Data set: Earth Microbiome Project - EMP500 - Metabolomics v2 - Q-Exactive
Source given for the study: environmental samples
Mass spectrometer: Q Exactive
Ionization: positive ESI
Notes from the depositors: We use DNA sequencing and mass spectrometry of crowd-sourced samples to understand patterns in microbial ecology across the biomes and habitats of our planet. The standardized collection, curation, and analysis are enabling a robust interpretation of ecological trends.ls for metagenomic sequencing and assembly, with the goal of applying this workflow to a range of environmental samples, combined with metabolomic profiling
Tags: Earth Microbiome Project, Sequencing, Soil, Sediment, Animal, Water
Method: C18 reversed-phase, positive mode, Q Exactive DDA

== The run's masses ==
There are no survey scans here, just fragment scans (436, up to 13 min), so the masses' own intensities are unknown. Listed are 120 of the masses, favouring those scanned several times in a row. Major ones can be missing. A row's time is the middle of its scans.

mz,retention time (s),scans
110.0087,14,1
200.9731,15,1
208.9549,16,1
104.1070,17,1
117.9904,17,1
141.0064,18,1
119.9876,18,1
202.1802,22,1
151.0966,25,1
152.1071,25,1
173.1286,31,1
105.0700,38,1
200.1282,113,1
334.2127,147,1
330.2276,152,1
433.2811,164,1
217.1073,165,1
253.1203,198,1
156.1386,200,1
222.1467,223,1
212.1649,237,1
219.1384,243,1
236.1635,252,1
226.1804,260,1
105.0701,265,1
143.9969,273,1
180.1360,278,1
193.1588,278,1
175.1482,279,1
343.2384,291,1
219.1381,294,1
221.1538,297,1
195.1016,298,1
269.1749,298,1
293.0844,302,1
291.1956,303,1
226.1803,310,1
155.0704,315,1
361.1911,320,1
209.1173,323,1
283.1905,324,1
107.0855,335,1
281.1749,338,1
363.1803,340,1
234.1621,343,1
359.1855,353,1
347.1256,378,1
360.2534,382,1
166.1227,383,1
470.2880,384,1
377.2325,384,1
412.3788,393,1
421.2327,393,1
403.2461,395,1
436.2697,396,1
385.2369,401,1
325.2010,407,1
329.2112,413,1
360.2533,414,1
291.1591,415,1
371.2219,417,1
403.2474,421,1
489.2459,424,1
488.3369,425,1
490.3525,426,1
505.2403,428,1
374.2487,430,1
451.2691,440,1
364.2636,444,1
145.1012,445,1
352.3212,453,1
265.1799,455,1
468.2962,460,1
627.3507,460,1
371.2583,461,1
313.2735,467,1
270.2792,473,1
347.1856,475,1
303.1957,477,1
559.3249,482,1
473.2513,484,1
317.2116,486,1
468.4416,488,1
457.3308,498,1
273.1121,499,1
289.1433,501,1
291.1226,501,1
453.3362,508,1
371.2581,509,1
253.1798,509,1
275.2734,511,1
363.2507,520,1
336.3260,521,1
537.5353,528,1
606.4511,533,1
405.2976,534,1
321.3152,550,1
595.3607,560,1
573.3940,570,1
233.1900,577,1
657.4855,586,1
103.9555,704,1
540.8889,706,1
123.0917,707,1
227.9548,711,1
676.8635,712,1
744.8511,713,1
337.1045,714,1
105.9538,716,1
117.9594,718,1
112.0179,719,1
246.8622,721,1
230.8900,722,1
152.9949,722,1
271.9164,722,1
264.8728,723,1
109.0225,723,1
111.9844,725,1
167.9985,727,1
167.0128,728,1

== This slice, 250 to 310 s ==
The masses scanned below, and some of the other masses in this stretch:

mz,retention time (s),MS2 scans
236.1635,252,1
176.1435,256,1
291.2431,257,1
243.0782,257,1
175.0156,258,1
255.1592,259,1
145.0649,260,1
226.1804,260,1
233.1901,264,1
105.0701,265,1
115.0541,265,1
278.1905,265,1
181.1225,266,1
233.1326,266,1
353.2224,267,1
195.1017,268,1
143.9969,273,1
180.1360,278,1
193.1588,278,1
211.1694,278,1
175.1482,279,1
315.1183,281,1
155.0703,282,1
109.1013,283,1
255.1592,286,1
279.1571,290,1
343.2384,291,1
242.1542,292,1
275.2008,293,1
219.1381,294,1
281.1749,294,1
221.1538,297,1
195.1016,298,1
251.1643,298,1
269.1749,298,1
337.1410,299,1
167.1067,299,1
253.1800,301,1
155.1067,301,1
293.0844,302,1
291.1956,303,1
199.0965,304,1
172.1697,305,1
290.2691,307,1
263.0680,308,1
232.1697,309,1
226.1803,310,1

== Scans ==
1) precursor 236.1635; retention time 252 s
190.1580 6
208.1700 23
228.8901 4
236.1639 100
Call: C14H22NO2+; most likely C14H21NO2 as [M+H]+. No structure assigned. A better scan would help confirm this.
Fragment ions: 236.1639 = C14H22NO2+ (precursor); 208.1700 = C13H22NO+ loss of CO
Structure candidates for C14H21NO2 [M+H]+, most likely first: 5-octylpyridine-2-carboxylic acid, CCCCCCCCc1ccc(C(=O)O)nc1 (15%); none of these (85%)

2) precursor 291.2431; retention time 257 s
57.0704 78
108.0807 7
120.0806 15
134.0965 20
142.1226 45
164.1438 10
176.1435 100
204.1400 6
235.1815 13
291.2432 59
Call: Ion formula probably C18H31N2O+.
Fragment ions: 291.2432 = C18H31N2O+ (precursor); 235.1815 = C14H23N2O+ loss of C4H8; 176.1435 = C12H18N+ loss of C6H13NO; 164.1438 = C11H18N+ loss of C7H13NO; 142.1226 = C8H16NO+ loss of C10H15N; 134.0965 = C9H12N+ loss of C9H19NO; 120.0806 = C8H10N+ loss of C10H21NO; 108.0807 = C7H10N+ loss of C11H21NO; 57.0704 = C4H9+

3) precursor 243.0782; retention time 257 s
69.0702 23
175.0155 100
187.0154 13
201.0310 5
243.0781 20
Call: C11H16O4P+; most likely C11H15O4P as [M+H]+. No structure assigned. Class: Organic phosphoric acids and derivatives.
Fragment ions: 243.0781 = C11H16O4P+ (precursor); 201.0310 = C8H10O4P+ loss of C3H6; 187.0154 = C7H8O4P+ loss of C4H8; 175.0155 = C6H8O4P+ loss of C5H8; 69.0702 = C5H9+ loss of C6H7O4P
Structure candidates for C11H15O4P [M+H]+, most likely first: CC1(C)COP(=O)(Oc2ccccc2)OC1 (49%); CC1(C)CCOP(=O)(Oc2ccccc2)O1 (8%); CC1CC(C)OP(=O)(Oc2ccccc2)O1 (3%); none of these (40%)

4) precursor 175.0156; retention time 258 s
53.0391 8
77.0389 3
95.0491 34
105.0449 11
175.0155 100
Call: Tentatively Phenylphosphoric acid, O=P(O)(O)Oc1ccccc1 (C6H7O4P, [M+H]+). Class: Organic phosphoric acids and derivatives.
Fragment ions: 175.0155 = C6H8O4P+ (precursor); 95.0491 = C6H7O+ loss of HPO3; 77.0389 = C6H5+ loss of H3PO4; 53.0391 = C4H5+ loss of C2H3O4P
Structure candidates for C6H7O4P [M+H]+, most likely first: Phenylphosphoric acid, O=P(O)(O)Oc1ccccc1 (61%); none of these (39%)

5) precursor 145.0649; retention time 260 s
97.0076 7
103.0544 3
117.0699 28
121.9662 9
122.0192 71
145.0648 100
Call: Ion formula C10H9O+; adduct and structure open. Possibly formed in the source.

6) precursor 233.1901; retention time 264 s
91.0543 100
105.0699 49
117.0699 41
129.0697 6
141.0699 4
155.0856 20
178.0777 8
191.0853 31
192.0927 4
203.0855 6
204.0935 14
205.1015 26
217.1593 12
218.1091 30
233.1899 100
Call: C16H25O+; most likely C16H24O as [M+H]+. No structure assigned.
Fragment ions: 233.1899 = C16H25O+ (precursor); 217.1593 = C15H21O+ loss of CH4; 117.0699 = C9H9+ loss of C7H16O; 105.0699 = C8H9+ loss of C8H16O; 91.0543 = C7H7+ loss of C9H18O
Structure candidates for C16H24O [M+H]+, most likely first: p-Octylacetophenone, CCCCCCCCc1ccc(C(C)=O)cc1 (53%); none of these (47%)

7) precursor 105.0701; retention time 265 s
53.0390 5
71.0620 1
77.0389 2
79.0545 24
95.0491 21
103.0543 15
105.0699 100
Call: Ion formula C8H9+; adduct and structure open.

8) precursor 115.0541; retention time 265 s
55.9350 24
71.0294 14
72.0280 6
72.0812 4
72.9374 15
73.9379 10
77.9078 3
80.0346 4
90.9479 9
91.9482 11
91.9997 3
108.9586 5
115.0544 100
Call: Likely inorganic or metal-containing ion. A better scan would help confirm this.

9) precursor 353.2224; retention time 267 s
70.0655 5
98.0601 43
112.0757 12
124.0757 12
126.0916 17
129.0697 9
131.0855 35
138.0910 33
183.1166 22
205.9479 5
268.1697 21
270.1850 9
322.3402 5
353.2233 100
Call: Ion formula C22H29N2O2+; adduct and structure open.
Fragment ions: 353.2233 = C22H29N2O2+ (precursor); 270.1850 = C18H24NO+ loss of C4H5NO; 268.1697 = C18H22NO+ loss of C4H7NO; 183.1166 = C14H15+ loss of C8H14N2O2; 138.0910 = C8H12NO+; 131.0855 = C10H11+; 129.0697 = C10H9+; 126.0916 = C7H12NO+; 124.0757 = C7H10NO+; 112.0757 = C6H10NO+; 98.0601 = C5H8NO+; 70.0655 = C4H8N+

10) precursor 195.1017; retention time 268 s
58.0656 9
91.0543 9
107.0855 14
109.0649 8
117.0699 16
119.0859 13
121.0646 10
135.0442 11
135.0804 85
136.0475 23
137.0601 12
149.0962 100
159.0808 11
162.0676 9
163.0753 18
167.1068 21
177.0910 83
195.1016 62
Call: C11H15O3+; most likely C11H14O3 as [M+H]+. No structure assigned.
Fragment ions: 195.1016 = C11H15O3+ (precursor); 177.0910 = C11H13O2+ loss of H2O; 167.1068 = C10H15O2+ loss of CO; 163.0753 = C10H11O2+ loss of CH4O; 159.0808 = C11H11O+ loss of 2 H2O; 149.0962 = C10H13O+ loss of CH2O2; 137.0601 = C8H9O2+ loss of C3H6O; 135.0804 = C9H11O+ loss of C2H4O2; 135.0442 = C8H7O2+ loss of C3H8O; 121.0646 = C8H9O+ loss of C3H6O2; 119.0859 = C9H11+ loss of C2H4O3; 117.0699 = C9H9+ loss of C2H6O3; 109.0649 = C7H9O+ loss of C4H6O2; 107.0855 = C8H11+ loss of C3H4O3; 91.0543 = C7H7+ loss of C4H8O3

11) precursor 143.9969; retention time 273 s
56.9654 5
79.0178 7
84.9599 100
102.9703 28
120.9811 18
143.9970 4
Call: Likely inorganic or metal-containing ion.

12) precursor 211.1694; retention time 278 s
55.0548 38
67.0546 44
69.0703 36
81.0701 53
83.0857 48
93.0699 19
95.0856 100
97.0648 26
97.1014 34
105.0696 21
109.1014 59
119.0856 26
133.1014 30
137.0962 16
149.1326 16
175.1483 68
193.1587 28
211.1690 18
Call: Probably FA 13:1;O, C13H24O3, as [M+H-H2O]+.
Fragment ions: 211.1690 = C13H23O2+ (precursor); 193.1587 = C13H21O+ loss of H2O; 175.1483 = C13H19+ loss of 2 H2O; 149.1326 = C11H17+ loss of C2H6O2; 137.0962 = C9H13O+ loss of C4H10O; 133.1014 = C10H13+; 109.1014 = C8H13+ loss of C5H10O2; 105.0696 = C8H9+; 97.1014 = C7H13+ loss of C6H10O2; 97.0648 = C6H9O+ loss of C7H14O; 95.0856 = C7H11+ loss of C6H12O2; 93.0699 = C7H9+ loss of C6H14O2; 83.0857 = C6H11+ loss of C7H12O2; 81.0701 = C6H9+ loss of C7H14O2; 69.0703 = C5H9+ loss of C8H14O2; 67.0546 = C5H7+ loss of C8H16O2; 55.0548 = C4H7+ loss of C9H16O2

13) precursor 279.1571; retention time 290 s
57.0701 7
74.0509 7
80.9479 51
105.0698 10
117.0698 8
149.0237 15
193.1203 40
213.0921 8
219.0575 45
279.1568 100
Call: Ion formula probably C14H24NaO4+. This ion alone may not settle the call.

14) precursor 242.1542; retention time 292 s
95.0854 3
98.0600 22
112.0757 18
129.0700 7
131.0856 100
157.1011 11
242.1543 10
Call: Ion formula C16H20NO+; adduct and structure open.
Fragment ions: 242.1543 = C16H20NO+ (precursor); 157.1011 = C12H13+ loss of C4H7NO; 131.0856 = C10H11+ loss of C6H9NO; 129.0700 = C10H9+ loss of C6H11NO; 112.0757 = C6H10NO+ loss of C10H10; 98.0600 = C5H8NO+ loss of C11H12

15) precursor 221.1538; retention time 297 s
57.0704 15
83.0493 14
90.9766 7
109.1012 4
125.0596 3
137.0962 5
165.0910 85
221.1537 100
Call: C14H21O2+; most likely C14H20O2 as [M+H]+. No structure assigned.
Fragment ions: 221.1537 = C14H21O2+ (precursor); 165.0910 = C10H13O2+ loss of C4H8; 137.0962 = C9H13O+ loss of C5H8O; 109.1012 = C8H13+ loss of C6H8O2; 83.0493 = C5H7O+ loss of C9H14O; 57.0704 = C4H9+ loss of C10H12O2
Structure candidates for C14H20O2 [M+H]+, most likely first: 2,6-Di-tert-butyl-1,4-benzoquinone, CC(C)(C)C1=CC(=O)C=C(C(C)(C)C)C1=O (25%); CC(C)(C)C1=CC(=O)C(C(C)(C)C)=CC1=O (11%); none of these (64%)

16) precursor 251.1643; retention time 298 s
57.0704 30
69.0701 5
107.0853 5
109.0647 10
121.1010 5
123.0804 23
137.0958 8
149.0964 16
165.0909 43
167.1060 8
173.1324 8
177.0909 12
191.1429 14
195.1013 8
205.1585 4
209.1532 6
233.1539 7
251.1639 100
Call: Ion formula C15H23O3+; adduct and structure open.
Fragment ions: 251.1639 = C15H23O3+ (precursor); 233.1539 = C15H21O2+ loss of H2O; 209.1532 = C13H21O2+ loss of C2H2O; 205.1585 = C14H21O+ loss of CH2O2; 195.1013 = C11H15O3+ loss of C4H8; 191.1429 = C13H19O+ loss of C2H4O2; 177.0909 = C11H13O2+ loss of C4H10O; 173.1324 = C13H17+ loss of C2H6O3; 167.1060 = C10H15O2+ loss of C5H8O; 165.0909 = C10H13O2+ loss of C5H10O; 149.0964 = C10H13O+ loss of C5H10O2; 137.0958 = C9H13O+ loss of C6H10O2; 123.0804 = C8H11O+ loss of C7H12O2; 121.1010 = C9H13+ loss of C6H10O3; 109.0647 = C7H9O+ loss of C8H14O2; 107.0853 = C8H11+ loss of C7H12O3; 69.0701 = C5H9+ loss of C10H14O3; 57.0704 = C4H9+ loss of C11H14O3

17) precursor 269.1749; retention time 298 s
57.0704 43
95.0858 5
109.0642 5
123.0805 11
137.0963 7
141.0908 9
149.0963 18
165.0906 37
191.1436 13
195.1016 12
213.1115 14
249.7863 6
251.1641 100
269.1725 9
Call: C15H25O4+; most likely C15H24O4 as [M+H]+. No structure assigned.
Fragment ions: 269.1725 = C15H25O4+ (precursor); 251.1641 = C15H23O3+ loss of H2O; 213.1115 = C11H17O4+ loss of C4H8; 195.1016 = C11H15O3+ loss of C4H10O; 191.1436 = C13H19O+ loss of C2H6O3; 165.0906 = C10H13O2+ loss of C5H12O2; 149.0963 = C10H13O+ loss of C5H12O3; 141.0908 = C8H13O2+ loss of C7H12O2; 137.0963 = C9H13O+ loss of C6H12O3; 123.0805 = C8H11O+ loss of C7H14O3; 109.0642 = C7H9O+ loss of C8H16O3; 95.0858 = C7H11+ loss of C8H14O4; 57.0704 = C4H9+

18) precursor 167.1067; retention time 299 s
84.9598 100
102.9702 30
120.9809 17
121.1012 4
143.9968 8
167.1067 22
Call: Ion formula probably C10H15O2+. Much of the strong signal is not assigned to this ion.

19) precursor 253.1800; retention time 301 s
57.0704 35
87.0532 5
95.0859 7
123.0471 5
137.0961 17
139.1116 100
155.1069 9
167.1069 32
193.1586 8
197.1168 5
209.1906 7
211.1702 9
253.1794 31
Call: Ion formula C15H25O3+; adduct and structure open.
Fragment ions: 253.1794 = C15H25O3+ (precursor); 211.1702 = C13H23O2+ loss of C2H2O; 209.1906 = C14H25O+ loss of CO2; 197.1168 = C11H17O3+ loss of C4H8; 193.1586 = C13H21O+ loss of C2H4O2; 167.1069 = C10H15O2+ loss of C5H10O; 155.1069 = C9H15O2+ loss of C6H10O; 139.1116 = C9H15O+ loss of C6H10O2; 137.0961 = C9H13O+ loss of C6H12O2; 95.0859 = C7H11+ loss of C8H14O3; 57.0704 = C4H9+ loss of C11H16O3

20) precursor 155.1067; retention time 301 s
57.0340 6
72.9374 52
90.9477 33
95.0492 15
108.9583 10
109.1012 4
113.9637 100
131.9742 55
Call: C9H15O2+; most likely C9H14O2 as [M+H]+. No structure assigned. Much of the strong signal is not assigned to this ion.

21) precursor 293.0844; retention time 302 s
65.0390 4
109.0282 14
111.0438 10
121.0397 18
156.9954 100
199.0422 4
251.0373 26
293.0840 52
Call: [M+H]+ of C15H16O4S: 4-((4-Isopropoxyphenyl)sulfonyl)phenol, CC(C)Oc1ccc(S(=O)(=O)c2ccc(O)cc2)cc1. Class: Benzene and substituted derivatives.
Fragment ions: 293.0840 = C15H17O4S+ (precursor); 251.0373 = C12H11O4S+ loss of C3H6; 199.0422 = C9H11O3S+ from *S(=O)(=O)c1ccc(OC(C)C)cc1; 156.9954 = C6H5O3S+ from *S(=O)(=O)c1ccc(O)cc1; 111.0438 = C6H7O2+ loss of C9H10O2S; 109.0282 = C6H5O2+ loss of C9H12O2S
Structure candidates for C15H16O4S [M+H]+, most likely first: 4-((4-Isopropoxyphenyl)sulfonyl)phenol, CC(C)Oc1ccc(S(=O)(=O)c2ccc(O)cc2)cc1 (91%); none of these (9%)

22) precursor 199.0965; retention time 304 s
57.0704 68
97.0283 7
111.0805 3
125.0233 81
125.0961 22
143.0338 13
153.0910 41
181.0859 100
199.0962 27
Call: C10H15O4+; most likely C10H14O4 as [M+H]+. No structure assigned.
Fragment ions: 199.0962 = C10H15O4+ (precursor); 181.0859 = C10H13O3+ loss of H2O; 153.0910 = C9H13O2+ loss of CH2O2; 143.0338 = C6H7O4+ loss of C4H8; 125.0961 = C8H13O+ loss of C2H2O3; 125.0233 = C6H5O3+ loss of C4H10O; 97.0283 = C5H5O2+ loss of C5H10O2; 57.0704 = C4H9+ loss of C6H6O4

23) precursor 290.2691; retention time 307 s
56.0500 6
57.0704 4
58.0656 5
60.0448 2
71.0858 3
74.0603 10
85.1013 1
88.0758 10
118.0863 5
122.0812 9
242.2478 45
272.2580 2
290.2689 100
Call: Ion formula C16H36NO3+; adduct and structure open. Class: Organonitrogen compounds.
Fragment ions: 290.2689 = C16H36NO3+ (precursor); 272.2580 = C16H34NO2+ loss of H2O; 242.2478 = C15H32NO+ loss of CH4O2; 122.0812 = C4H12NO3+ loss of C12H24; 118.0863 = C5H12NO2+ loss of C11H24O; 88.0758 = C4H10NO+; 74.0603 = C3H8NO+; 71.0858 = C5H11+; 58.0656 = C3H8N+; 57.0704 = C4H9+; 56.0500 = C3H6N+

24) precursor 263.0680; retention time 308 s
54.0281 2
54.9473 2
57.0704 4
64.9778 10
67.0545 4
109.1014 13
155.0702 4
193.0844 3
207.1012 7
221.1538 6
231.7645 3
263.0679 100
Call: Ion formula probably C15H12NaO3+. This ion alone may not settle the call.

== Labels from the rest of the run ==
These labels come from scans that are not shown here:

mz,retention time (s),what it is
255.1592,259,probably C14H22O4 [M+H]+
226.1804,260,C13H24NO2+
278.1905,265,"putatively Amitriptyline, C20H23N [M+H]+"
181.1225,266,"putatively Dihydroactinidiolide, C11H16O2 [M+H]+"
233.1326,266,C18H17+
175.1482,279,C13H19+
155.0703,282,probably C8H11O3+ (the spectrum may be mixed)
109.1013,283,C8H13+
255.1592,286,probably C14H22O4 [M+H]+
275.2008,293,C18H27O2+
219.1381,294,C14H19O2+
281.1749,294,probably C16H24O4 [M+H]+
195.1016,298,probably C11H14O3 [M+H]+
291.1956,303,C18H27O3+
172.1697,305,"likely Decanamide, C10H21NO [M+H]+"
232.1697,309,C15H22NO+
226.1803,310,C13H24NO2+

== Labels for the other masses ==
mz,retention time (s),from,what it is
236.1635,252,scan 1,probably C14H21NO2 [M+H]+
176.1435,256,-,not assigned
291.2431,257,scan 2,tentatively C18H31N2O+
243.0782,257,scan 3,probably C11H15O4P [M+H]+
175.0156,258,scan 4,"tentatively Phenylphosphoric acid, C6H7O4P [M+H]+"
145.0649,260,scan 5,probably C10H9O+
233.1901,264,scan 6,probably C16H24O [M+H]+
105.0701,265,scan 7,probably C8H9+
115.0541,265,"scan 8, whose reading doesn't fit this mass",not assigned
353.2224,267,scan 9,C22H29N2O2+
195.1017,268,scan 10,probably C11H14O3 [M+H]+
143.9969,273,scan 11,probably an inorganic or metal-containing ion
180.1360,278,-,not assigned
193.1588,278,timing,probably [M+H-2H2O]+ of the molecule that gives 211.1694 (likely FA 13:1;O)
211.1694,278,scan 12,"likely FA 13:1;O, C13H24O3 [M+H-H2O]+"
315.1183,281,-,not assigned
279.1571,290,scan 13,tentatively C14H24NaO4+
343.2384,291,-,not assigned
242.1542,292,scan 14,C16H20NO+
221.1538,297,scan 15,probably C14H20O2 [M+H]+
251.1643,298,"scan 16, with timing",probably [M+H-H2O]+ of the molecule that gives 269.1749 (C15H24O4)
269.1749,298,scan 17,probably C15H24O4 [M+H]+
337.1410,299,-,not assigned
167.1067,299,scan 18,tentatively C10H15O2+ (the spectrum may be mixed)
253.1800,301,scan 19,C15H25O3+
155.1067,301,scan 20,probably C9H14O2 [M+H]+ (the spectrum may be mixed)
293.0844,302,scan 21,"4-((4-Isopropoxyphenyl)sulfonyl)phenol, C15H16O4S [M+H]+, usually a lab contaminant"
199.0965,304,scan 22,probably C10H14O4 [M+H]+
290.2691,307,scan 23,C16H36NO3+
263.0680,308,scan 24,tentatively C15H12NaO3+

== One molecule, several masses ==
- At 278 s, 2 masses probably come from one molecule, likely FA 13:1;O (C13H24O3): 211.1694 [M+H-H2O]+ and 193.1588 [M+H-2H2O]+.
- At 298 s, 2 masses probably come from one molecule, C15H24O4: 269.1749 [M+H]+ and 251.1643 [M+H-H2O]+.